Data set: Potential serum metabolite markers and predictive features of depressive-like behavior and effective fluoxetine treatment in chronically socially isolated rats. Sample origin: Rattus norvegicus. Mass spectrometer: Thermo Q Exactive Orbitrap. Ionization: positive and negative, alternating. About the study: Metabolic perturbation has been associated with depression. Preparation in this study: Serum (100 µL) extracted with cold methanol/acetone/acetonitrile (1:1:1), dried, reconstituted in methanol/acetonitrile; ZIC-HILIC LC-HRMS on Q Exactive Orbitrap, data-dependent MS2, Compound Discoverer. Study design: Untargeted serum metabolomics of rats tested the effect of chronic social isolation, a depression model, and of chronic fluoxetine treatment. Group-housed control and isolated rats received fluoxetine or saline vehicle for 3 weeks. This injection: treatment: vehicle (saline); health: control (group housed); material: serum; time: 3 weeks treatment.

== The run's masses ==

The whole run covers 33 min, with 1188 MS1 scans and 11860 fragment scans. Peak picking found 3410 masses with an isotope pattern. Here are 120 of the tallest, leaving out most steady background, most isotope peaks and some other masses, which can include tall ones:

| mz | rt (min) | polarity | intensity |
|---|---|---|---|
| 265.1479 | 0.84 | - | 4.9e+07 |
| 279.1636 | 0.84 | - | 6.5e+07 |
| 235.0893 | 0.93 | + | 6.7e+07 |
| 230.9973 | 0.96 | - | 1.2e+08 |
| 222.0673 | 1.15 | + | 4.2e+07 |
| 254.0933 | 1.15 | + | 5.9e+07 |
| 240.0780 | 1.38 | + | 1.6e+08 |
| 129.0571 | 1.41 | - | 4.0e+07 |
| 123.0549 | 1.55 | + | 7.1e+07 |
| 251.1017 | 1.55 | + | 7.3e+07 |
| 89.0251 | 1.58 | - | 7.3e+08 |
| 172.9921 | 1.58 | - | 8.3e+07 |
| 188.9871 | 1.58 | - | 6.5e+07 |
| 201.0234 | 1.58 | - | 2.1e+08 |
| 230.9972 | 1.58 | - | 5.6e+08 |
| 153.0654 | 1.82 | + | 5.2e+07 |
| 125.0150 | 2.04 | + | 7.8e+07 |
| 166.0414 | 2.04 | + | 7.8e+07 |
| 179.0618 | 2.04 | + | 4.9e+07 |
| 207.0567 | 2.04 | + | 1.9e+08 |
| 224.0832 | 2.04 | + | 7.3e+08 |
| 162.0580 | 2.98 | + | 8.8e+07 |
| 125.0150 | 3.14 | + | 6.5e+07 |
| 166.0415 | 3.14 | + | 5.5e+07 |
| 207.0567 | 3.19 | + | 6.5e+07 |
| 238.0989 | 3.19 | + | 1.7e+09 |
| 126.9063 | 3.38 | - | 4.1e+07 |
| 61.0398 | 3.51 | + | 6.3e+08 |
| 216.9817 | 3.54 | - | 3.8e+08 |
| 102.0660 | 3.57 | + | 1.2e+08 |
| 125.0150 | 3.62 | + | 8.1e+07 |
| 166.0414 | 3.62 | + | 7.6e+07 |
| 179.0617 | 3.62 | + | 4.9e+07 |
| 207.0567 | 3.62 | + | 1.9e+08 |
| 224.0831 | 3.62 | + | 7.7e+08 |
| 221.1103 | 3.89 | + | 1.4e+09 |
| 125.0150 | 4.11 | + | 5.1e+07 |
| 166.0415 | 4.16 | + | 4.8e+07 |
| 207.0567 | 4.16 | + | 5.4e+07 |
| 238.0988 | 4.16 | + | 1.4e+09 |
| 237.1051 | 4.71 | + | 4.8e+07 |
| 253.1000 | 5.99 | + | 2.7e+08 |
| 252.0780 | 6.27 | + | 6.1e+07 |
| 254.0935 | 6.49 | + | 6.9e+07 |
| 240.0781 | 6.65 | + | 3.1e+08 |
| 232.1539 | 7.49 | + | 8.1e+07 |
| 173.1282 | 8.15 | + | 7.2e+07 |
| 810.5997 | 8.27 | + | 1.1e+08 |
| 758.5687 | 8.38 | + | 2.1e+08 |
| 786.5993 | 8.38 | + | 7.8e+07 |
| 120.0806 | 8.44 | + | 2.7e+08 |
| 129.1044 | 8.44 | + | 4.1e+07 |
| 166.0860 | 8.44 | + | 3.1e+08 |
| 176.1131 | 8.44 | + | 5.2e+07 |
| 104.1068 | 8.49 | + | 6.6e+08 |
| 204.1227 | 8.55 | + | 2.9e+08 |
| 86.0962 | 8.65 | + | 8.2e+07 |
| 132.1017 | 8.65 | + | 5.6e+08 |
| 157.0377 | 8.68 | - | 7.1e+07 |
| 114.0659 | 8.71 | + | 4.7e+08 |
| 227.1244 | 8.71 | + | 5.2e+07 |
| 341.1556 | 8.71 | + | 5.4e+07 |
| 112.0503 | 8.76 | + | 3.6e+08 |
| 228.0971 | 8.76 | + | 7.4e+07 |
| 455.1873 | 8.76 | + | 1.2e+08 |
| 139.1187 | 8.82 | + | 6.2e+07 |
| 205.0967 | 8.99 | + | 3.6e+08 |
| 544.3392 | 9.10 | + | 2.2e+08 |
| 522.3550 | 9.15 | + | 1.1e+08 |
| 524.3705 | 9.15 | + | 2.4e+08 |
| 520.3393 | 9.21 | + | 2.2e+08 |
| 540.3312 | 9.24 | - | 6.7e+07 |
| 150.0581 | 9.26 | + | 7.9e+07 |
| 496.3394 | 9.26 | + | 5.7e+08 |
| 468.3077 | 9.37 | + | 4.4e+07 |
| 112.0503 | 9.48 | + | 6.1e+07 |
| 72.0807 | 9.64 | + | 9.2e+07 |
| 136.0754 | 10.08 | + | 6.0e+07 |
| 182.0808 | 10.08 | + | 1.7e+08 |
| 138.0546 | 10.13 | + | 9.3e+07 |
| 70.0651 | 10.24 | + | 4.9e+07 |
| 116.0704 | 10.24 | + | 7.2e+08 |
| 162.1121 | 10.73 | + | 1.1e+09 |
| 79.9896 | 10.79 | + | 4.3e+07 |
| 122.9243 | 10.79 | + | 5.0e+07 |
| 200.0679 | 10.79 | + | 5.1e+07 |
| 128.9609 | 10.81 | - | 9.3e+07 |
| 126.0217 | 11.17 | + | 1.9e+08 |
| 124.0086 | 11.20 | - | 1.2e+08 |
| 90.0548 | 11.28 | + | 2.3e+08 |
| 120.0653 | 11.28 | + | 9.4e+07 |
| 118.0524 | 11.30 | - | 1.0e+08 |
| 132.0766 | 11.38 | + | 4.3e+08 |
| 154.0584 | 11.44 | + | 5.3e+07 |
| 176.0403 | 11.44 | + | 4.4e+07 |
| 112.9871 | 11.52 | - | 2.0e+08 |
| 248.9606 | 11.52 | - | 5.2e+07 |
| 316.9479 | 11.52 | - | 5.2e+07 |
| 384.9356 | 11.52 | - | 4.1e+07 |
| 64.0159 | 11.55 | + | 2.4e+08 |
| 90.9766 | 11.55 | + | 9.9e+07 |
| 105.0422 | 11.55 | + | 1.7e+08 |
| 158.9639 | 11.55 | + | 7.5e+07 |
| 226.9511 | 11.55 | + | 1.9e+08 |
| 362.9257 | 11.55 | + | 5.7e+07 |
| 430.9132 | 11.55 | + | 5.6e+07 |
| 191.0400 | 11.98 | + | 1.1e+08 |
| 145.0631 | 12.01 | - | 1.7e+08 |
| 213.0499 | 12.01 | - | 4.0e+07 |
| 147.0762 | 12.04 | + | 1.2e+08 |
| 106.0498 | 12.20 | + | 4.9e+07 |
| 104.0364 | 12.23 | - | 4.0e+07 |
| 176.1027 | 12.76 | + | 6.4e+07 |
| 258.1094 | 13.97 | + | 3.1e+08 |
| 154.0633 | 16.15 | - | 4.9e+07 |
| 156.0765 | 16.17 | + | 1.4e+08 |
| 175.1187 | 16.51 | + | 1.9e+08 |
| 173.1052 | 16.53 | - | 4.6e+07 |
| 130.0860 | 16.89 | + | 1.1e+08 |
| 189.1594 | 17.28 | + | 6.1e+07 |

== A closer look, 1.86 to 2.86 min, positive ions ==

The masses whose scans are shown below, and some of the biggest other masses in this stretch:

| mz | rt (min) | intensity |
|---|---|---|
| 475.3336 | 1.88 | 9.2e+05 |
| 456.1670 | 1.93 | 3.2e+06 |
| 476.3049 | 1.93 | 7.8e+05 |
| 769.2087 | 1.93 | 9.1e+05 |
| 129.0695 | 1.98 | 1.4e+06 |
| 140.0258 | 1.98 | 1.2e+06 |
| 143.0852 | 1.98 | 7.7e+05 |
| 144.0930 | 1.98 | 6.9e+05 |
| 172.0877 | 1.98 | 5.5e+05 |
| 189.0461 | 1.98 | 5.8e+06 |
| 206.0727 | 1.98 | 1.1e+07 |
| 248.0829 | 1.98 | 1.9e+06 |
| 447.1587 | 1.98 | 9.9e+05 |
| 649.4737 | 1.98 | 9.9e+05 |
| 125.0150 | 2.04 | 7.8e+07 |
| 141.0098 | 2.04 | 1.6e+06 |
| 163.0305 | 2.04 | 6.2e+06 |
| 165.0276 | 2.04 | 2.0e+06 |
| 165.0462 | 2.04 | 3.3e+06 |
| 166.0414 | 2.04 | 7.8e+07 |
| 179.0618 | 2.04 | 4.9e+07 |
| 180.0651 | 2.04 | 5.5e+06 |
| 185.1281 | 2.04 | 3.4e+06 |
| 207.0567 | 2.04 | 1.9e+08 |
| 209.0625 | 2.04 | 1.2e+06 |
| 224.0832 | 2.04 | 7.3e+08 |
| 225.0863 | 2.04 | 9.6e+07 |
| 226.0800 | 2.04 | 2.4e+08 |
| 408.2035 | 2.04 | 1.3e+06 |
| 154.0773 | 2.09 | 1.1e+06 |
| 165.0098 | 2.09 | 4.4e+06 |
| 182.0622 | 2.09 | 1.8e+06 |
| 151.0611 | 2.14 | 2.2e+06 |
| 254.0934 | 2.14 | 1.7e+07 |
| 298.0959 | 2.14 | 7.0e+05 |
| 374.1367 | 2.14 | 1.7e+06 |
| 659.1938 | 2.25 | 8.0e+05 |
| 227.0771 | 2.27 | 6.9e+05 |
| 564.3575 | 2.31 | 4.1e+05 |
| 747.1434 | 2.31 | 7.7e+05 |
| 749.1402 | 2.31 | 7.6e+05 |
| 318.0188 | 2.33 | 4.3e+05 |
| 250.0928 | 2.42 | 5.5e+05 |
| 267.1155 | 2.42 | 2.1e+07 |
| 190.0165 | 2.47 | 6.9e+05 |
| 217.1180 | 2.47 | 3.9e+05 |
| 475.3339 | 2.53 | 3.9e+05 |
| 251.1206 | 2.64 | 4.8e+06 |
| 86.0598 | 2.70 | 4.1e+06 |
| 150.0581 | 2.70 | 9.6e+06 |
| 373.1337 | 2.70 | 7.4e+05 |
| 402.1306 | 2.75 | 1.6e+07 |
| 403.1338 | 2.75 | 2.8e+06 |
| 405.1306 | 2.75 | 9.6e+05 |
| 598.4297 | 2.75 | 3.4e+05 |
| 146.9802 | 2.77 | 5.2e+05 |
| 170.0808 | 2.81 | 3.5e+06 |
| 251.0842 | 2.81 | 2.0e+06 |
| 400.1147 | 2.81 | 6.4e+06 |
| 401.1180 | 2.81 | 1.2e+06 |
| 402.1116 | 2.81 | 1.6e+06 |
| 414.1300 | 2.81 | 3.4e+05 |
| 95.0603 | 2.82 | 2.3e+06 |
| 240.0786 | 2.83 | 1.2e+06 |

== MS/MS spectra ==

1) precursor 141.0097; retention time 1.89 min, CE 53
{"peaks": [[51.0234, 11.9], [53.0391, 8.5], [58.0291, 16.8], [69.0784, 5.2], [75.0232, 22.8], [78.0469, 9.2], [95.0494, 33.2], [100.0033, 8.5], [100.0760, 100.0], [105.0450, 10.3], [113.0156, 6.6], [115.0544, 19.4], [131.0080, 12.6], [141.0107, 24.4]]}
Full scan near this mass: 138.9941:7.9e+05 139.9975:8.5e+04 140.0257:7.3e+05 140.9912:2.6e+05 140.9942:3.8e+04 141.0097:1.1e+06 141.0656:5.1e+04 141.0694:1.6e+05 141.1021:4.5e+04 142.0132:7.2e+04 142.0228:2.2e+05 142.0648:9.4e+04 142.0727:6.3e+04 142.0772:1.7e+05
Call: Ion formula probably C7H6ClO+. The call may need more than this one scan. Some main peaks are unassigned, so the spectrum may be mixed.

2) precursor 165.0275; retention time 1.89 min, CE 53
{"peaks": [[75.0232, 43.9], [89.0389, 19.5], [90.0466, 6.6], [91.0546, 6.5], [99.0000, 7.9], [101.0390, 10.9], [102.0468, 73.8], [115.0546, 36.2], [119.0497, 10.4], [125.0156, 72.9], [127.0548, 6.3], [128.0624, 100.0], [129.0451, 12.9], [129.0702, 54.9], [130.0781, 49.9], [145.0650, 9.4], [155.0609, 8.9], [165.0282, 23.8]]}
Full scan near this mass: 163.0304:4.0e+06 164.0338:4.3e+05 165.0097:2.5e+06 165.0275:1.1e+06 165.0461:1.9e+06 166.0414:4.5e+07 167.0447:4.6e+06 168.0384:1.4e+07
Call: C10H8Cl+; most likely C10H7Cl as [M+H]+. No structure assigned. The selected precursor is its M+2 isotope peak. Estimated probability 0.85. The spectrum may be mixed.

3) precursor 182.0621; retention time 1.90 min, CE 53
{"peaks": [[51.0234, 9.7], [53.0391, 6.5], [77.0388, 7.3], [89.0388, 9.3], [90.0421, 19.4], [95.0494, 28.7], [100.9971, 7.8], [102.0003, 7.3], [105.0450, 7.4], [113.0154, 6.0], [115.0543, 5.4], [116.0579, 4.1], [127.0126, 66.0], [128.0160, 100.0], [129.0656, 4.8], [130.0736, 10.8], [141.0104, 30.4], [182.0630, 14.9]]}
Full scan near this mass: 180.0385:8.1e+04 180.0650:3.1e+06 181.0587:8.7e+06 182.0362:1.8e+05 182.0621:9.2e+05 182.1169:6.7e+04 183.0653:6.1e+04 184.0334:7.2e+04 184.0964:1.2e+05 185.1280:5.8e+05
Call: No annotation.

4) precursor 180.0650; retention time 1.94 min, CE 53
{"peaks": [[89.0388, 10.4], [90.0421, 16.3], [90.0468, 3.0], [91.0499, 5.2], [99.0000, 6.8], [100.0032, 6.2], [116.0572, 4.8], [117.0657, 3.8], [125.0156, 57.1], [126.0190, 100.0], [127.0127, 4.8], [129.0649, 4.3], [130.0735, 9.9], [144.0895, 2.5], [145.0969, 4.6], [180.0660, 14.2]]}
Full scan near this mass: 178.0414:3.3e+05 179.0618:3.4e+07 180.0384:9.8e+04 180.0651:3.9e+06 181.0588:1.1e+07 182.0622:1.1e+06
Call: The ion is C11H12Cl+. The selected precursor is its M+1 isotope peak.

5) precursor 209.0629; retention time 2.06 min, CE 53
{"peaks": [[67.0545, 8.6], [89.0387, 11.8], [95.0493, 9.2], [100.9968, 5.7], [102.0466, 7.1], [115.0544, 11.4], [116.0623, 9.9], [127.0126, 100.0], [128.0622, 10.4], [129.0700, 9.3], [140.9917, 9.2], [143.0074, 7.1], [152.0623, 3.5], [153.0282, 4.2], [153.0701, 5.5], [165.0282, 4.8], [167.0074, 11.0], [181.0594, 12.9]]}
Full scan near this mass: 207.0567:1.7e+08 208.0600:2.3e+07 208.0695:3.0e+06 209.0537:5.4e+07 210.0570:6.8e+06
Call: Unknown. The spectrum may be mixed.

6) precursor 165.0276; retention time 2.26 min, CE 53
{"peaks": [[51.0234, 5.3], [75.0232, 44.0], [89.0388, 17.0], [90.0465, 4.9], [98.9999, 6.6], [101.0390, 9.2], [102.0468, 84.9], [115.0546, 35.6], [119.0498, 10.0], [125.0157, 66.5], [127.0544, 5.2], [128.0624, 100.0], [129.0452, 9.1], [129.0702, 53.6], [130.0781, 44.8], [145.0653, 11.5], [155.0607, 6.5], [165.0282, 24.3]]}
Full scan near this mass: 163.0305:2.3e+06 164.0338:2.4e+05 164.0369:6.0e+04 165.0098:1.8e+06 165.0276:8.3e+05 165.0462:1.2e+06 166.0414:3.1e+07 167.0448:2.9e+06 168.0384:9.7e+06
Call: C10H8Cl+; most likely C10H7Cl as [M+H]+. No structure assigned. The selected precursor is its M+2 isotope peak. Estimated probability 0.88. The spectrum may be mixed.

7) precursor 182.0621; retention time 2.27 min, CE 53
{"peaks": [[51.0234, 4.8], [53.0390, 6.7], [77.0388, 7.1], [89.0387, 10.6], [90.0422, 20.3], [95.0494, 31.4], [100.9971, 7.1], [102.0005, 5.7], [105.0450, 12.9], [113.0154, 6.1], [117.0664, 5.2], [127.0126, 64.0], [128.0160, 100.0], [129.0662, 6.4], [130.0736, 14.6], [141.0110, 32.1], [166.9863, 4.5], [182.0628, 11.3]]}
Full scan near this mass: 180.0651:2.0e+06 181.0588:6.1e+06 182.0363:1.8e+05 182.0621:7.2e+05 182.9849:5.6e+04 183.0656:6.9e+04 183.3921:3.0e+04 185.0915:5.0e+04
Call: No confident match or formula.

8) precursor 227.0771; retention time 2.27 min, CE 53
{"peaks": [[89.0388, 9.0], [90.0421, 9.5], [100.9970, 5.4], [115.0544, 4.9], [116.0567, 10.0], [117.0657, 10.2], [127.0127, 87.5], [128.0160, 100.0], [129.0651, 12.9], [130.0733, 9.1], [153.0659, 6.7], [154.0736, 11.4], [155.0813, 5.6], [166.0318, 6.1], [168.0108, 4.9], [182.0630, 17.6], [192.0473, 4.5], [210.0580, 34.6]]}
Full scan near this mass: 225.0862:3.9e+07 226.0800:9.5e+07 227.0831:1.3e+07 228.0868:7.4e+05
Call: Not annotated. The spectrum may be mixed.

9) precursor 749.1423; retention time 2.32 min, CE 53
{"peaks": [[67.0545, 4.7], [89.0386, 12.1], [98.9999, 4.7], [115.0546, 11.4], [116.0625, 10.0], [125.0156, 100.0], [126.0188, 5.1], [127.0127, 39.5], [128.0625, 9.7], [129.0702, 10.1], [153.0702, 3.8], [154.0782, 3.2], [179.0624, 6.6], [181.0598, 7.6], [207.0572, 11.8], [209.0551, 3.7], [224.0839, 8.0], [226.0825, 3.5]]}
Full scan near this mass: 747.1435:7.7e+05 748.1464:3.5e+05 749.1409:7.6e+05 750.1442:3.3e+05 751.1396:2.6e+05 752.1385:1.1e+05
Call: No annotation.

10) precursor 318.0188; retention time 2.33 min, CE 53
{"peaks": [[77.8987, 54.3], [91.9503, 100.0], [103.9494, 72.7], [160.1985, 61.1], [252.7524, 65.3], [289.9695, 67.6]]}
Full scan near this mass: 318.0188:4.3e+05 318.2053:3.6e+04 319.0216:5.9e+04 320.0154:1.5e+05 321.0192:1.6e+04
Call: Reads as inorganic or metal-containing ion. Estimated probability 0.65.

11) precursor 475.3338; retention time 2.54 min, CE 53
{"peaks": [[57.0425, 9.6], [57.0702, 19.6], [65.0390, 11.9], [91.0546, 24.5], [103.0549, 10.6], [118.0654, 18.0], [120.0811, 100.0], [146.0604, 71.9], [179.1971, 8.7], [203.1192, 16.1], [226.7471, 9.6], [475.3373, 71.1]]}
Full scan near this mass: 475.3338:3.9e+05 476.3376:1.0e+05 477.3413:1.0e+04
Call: Formula candidates: C28H47N2O2S+, score 0.11.

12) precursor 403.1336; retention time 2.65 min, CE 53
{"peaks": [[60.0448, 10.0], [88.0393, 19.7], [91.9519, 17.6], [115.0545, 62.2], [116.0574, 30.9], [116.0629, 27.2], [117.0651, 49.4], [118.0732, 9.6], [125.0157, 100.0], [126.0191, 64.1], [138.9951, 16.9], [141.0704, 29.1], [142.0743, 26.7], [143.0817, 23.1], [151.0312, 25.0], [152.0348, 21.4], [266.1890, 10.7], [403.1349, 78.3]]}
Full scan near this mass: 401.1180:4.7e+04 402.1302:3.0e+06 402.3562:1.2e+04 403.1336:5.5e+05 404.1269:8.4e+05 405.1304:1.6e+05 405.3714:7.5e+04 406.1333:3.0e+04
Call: No confident match or formula.

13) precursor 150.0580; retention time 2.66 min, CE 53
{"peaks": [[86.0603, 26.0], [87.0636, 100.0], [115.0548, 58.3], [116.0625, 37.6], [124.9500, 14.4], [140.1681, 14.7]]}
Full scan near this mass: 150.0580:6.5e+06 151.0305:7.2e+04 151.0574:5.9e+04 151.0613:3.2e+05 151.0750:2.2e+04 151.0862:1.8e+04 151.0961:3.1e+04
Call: C5H12NO2S+; most likely C5H11NO2S as [M+H]+. No structure assigned. Some main peaks are unassigned, so the spectrum may be mixed.

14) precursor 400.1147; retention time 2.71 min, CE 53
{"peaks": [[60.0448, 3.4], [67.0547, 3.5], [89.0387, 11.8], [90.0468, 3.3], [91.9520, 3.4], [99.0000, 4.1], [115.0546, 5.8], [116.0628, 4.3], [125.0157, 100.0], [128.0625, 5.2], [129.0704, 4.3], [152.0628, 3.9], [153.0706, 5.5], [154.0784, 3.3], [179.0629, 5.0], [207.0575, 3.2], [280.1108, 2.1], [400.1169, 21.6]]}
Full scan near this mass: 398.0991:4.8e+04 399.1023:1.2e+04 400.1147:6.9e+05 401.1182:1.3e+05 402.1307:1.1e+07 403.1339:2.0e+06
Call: Formula candidates: C17H23NO8P+, score 0.34.

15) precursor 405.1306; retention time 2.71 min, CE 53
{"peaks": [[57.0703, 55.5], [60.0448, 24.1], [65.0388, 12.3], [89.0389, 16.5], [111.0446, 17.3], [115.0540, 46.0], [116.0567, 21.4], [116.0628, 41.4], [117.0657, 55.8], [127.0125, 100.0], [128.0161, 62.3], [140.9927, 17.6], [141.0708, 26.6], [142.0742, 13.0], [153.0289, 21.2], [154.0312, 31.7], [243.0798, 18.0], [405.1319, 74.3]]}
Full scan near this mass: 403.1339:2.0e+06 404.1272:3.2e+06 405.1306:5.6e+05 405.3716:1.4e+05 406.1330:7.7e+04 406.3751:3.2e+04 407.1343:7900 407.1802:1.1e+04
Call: Losses from the precursor: C6H10O5 to 243.0798.

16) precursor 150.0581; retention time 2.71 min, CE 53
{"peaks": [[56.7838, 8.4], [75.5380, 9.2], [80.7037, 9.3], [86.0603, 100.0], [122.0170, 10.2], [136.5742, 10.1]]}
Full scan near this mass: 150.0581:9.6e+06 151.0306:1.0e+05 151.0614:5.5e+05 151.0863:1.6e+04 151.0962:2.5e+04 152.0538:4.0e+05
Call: The ion is C5H12NO2S+. This scan alone may not settle the call. Estimated probability 0.97.
Peak assignments: m/z 86.0603 C4H8NO+ loss of CH4OS

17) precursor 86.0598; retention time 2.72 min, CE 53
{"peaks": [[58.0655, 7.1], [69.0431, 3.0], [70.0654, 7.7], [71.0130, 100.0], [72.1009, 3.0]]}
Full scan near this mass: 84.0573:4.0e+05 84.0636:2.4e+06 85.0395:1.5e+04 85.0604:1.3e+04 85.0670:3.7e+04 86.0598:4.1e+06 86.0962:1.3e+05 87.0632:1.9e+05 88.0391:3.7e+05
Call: Comes out with scan 13, whose fragments include this mass, so it may be a piece broken off in the ion source. Going by this scan only: The ion is C4H8NO+. Some main peaks are unassigned, so the spectrum may be mixed.

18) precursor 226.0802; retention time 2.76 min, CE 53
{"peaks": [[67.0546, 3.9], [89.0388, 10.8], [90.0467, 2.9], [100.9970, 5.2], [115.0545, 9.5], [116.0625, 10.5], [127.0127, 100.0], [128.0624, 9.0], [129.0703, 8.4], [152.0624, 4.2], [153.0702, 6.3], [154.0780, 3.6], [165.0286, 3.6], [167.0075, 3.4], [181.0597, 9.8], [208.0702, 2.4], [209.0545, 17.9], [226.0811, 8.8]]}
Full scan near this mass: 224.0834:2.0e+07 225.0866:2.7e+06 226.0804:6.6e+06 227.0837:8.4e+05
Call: The ion is C12H15ClNO+. The selected precursor is its M+2 isotope peak.

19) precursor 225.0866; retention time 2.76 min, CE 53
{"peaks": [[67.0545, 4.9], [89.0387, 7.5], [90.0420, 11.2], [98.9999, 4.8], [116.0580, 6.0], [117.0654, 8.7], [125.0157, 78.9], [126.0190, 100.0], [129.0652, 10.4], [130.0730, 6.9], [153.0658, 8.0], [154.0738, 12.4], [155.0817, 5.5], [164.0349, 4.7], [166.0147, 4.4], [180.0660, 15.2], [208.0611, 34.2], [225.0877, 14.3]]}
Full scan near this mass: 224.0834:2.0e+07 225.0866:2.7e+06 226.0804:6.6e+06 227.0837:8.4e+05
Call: The ion is C12H15ClNO+. The selected precursor is its M+1 isotope peak.

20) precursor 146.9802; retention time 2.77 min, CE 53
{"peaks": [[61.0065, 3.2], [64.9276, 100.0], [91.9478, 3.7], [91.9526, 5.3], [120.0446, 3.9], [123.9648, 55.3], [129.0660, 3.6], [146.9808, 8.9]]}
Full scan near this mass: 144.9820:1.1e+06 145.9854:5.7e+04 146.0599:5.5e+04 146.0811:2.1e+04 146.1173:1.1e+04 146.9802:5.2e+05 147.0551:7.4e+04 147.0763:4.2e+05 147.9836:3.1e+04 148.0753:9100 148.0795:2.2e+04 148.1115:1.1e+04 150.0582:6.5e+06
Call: Reads as inorganic or metal-containing ion. Estimated probability 0.80.

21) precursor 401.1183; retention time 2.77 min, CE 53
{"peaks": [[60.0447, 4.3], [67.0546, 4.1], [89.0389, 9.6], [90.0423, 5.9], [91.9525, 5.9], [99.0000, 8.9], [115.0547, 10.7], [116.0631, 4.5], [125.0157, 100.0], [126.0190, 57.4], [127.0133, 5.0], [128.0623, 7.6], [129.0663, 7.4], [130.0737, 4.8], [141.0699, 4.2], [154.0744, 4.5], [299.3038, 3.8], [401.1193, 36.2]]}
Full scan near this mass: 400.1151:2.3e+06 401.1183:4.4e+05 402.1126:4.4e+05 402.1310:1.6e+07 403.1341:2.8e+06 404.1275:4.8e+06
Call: Not annotated.

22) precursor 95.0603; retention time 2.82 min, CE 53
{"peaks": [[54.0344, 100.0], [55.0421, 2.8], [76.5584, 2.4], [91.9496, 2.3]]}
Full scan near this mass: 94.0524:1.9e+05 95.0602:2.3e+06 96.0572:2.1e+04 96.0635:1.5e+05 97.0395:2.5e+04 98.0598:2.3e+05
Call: The ion is C5H7N2+. Estimated probability 1.00.
Peak assignments: m/z 54.0344 C3H4N+ loss of C2H3N

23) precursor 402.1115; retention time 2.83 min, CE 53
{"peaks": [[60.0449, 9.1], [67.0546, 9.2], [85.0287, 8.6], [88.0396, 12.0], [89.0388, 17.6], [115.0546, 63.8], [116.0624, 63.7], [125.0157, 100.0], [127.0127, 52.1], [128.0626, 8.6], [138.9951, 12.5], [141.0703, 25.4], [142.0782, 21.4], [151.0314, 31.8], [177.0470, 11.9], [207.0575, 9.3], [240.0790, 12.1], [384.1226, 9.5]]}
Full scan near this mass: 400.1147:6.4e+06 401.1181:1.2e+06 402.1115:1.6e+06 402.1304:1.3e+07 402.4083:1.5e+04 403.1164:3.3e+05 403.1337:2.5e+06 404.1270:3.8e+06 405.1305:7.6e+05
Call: Unknown. The spectrum may be mixed.

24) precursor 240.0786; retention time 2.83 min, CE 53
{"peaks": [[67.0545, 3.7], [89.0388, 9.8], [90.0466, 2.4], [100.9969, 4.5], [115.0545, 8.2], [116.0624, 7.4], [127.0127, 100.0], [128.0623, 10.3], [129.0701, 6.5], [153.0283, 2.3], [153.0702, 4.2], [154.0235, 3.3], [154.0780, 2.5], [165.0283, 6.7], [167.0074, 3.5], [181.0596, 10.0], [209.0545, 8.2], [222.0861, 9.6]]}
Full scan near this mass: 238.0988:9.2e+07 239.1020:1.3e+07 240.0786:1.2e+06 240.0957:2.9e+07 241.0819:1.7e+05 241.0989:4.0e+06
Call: The ion is C12H15ClNO2+. This scan alone may not settle the call. Some main peaks are unassigned, so the spectrum may be mixed. The spectrum may be mixed.

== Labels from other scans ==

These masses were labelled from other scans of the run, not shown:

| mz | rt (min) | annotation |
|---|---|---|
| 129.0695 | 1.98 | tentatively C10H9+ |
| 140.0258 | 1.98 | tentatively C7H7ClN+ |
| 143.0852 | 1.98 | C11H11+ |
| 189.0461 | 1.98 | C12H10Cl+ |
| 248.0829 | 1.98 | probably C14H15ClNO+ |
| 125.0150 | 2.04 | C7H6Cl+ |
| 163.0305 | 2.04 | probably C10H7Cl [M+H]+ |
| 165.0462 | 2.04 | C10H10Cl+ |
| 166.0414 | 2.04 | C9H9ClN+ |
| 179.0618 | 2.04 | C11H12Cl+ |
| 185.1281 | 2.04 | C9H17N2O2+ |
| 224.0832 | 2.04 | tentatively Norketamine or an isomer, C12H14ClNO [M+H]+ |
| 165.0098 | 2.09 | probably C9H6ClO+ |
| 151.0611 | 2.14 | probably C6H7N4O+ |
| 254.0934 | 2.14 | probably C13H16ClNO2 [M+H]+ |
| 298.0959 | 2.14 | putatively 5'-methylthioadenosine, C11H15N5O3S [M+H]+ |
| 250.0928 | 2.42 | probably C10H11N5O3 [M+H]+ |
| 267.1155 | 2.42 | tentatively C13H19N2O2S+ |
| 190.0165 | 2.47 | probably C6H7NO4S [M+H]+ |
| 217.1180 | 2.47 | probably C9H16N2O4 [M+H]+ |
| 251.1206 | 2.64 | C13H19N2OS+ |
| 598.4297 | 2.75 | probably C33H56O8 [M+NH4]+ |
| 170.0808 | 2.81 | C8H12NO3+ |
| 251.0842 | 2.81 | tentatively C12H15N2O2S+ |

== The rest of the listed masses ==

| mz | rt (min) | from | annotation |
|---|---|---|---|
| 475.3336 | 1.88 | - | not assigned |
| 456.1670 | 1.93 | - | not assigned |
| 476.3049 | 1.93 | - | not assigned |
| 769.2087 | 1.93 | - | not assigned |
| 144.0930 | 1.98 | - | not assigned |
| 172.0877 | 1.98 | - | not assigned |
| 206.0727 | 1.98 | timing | probably [M+H-H2O]+ of the molecule that gives 224.0832 (tentatively Norketamine or an isomer) |
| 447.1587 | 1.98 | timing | probably [2M+H]+ of the molecule that gives 224.0832 (tentatively Norketamine or an isomer) |
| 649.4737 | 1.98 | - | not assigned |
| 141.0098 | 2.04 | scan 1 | tentatively C7H6ClO+ (the spectrum may be mixed) |
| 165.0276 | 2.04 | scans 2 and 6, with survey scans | probably an isotope peak of 163.0305 |
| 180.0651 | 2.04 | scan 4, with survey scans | probably an isotope peak of 179.0618 |
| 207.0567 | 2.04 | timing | probably [M+H-NH3]+ of the molecule that gives 224.0832 (tentatively Norketamine or an isomer) |
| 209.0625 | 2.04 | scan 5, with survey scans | probably an isotope peak of 207.0567 |
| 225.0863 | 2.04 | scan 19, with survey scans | probably an isotope peak of 224.0832 |
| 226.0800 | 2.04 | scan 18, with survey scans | probably an isotope peak of 224.0832 |
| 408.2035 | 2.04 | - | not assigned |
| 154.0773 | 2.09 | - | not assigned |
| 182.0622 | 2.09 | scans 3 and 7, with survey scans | probably an isotope peak of 179.0618 |
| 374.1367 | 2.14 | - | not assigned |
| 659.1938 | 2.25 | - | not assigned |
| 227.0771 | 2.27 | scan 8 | not assigned |
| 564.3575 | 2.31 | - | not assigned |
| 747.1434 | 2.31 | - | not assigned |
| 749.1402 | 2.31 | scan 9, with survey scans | probably an isotope peak of 747.1434 |
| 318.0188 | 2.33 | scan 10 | probably an inorganic or metal-containing ion |
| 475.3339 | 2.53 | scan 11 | not assigned |
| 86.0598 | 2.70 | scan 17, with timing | C4H8NO+, probably an in-source fragment of the molecule that gives 150.0581 (C5H11NO2S) |
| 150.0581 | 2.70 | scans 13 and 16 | probably C5H11NO2S [M+H]+ (the spectrum may be mixed) |
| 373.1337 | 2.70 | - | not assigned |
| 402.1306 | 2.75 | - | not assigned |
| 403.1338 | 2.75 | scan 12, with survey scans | probably an isotope peak of 402.1306 |
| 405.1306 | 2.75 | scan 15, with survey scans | probably an isotope peak of 402.1306 |
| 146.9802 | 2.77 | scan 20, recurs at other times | probably an inorganic or metal-containing ion (perhaps background, or a peak's tail) |
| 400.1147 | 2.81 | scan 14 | not assigned |
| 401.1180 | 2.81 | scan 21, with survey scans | probably an isotope peak of 400.1147 |
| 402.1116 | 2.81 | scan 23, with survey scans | probably an isotope peak of 400.1147 |
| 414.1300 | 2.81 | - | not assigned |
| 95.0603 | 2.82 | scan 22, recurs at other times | C5H7N2+ (perhaps background, or a peak's tail) |
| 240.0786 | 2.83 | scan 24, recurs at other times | probably C12H15ClNO2+ (the spectrum may be mixed) (perhaps background, or a peak's tail) |

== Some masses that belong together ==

- At 2.04 min, 4 masses probably come from one molecule, tentatively Norketamine or an isomer (C12H14ClNO): 224.0832 [M+H]+, 206.0727 [M+H-H2O]+, 447.1587 [2M+H]+ and 207.0567 [M+H-NH3]+.
- At 2.70 min, 2 masses probably come from one molecule, C5H11NO2S: 150.0581 [M+H]+ and 86.0598 fragment.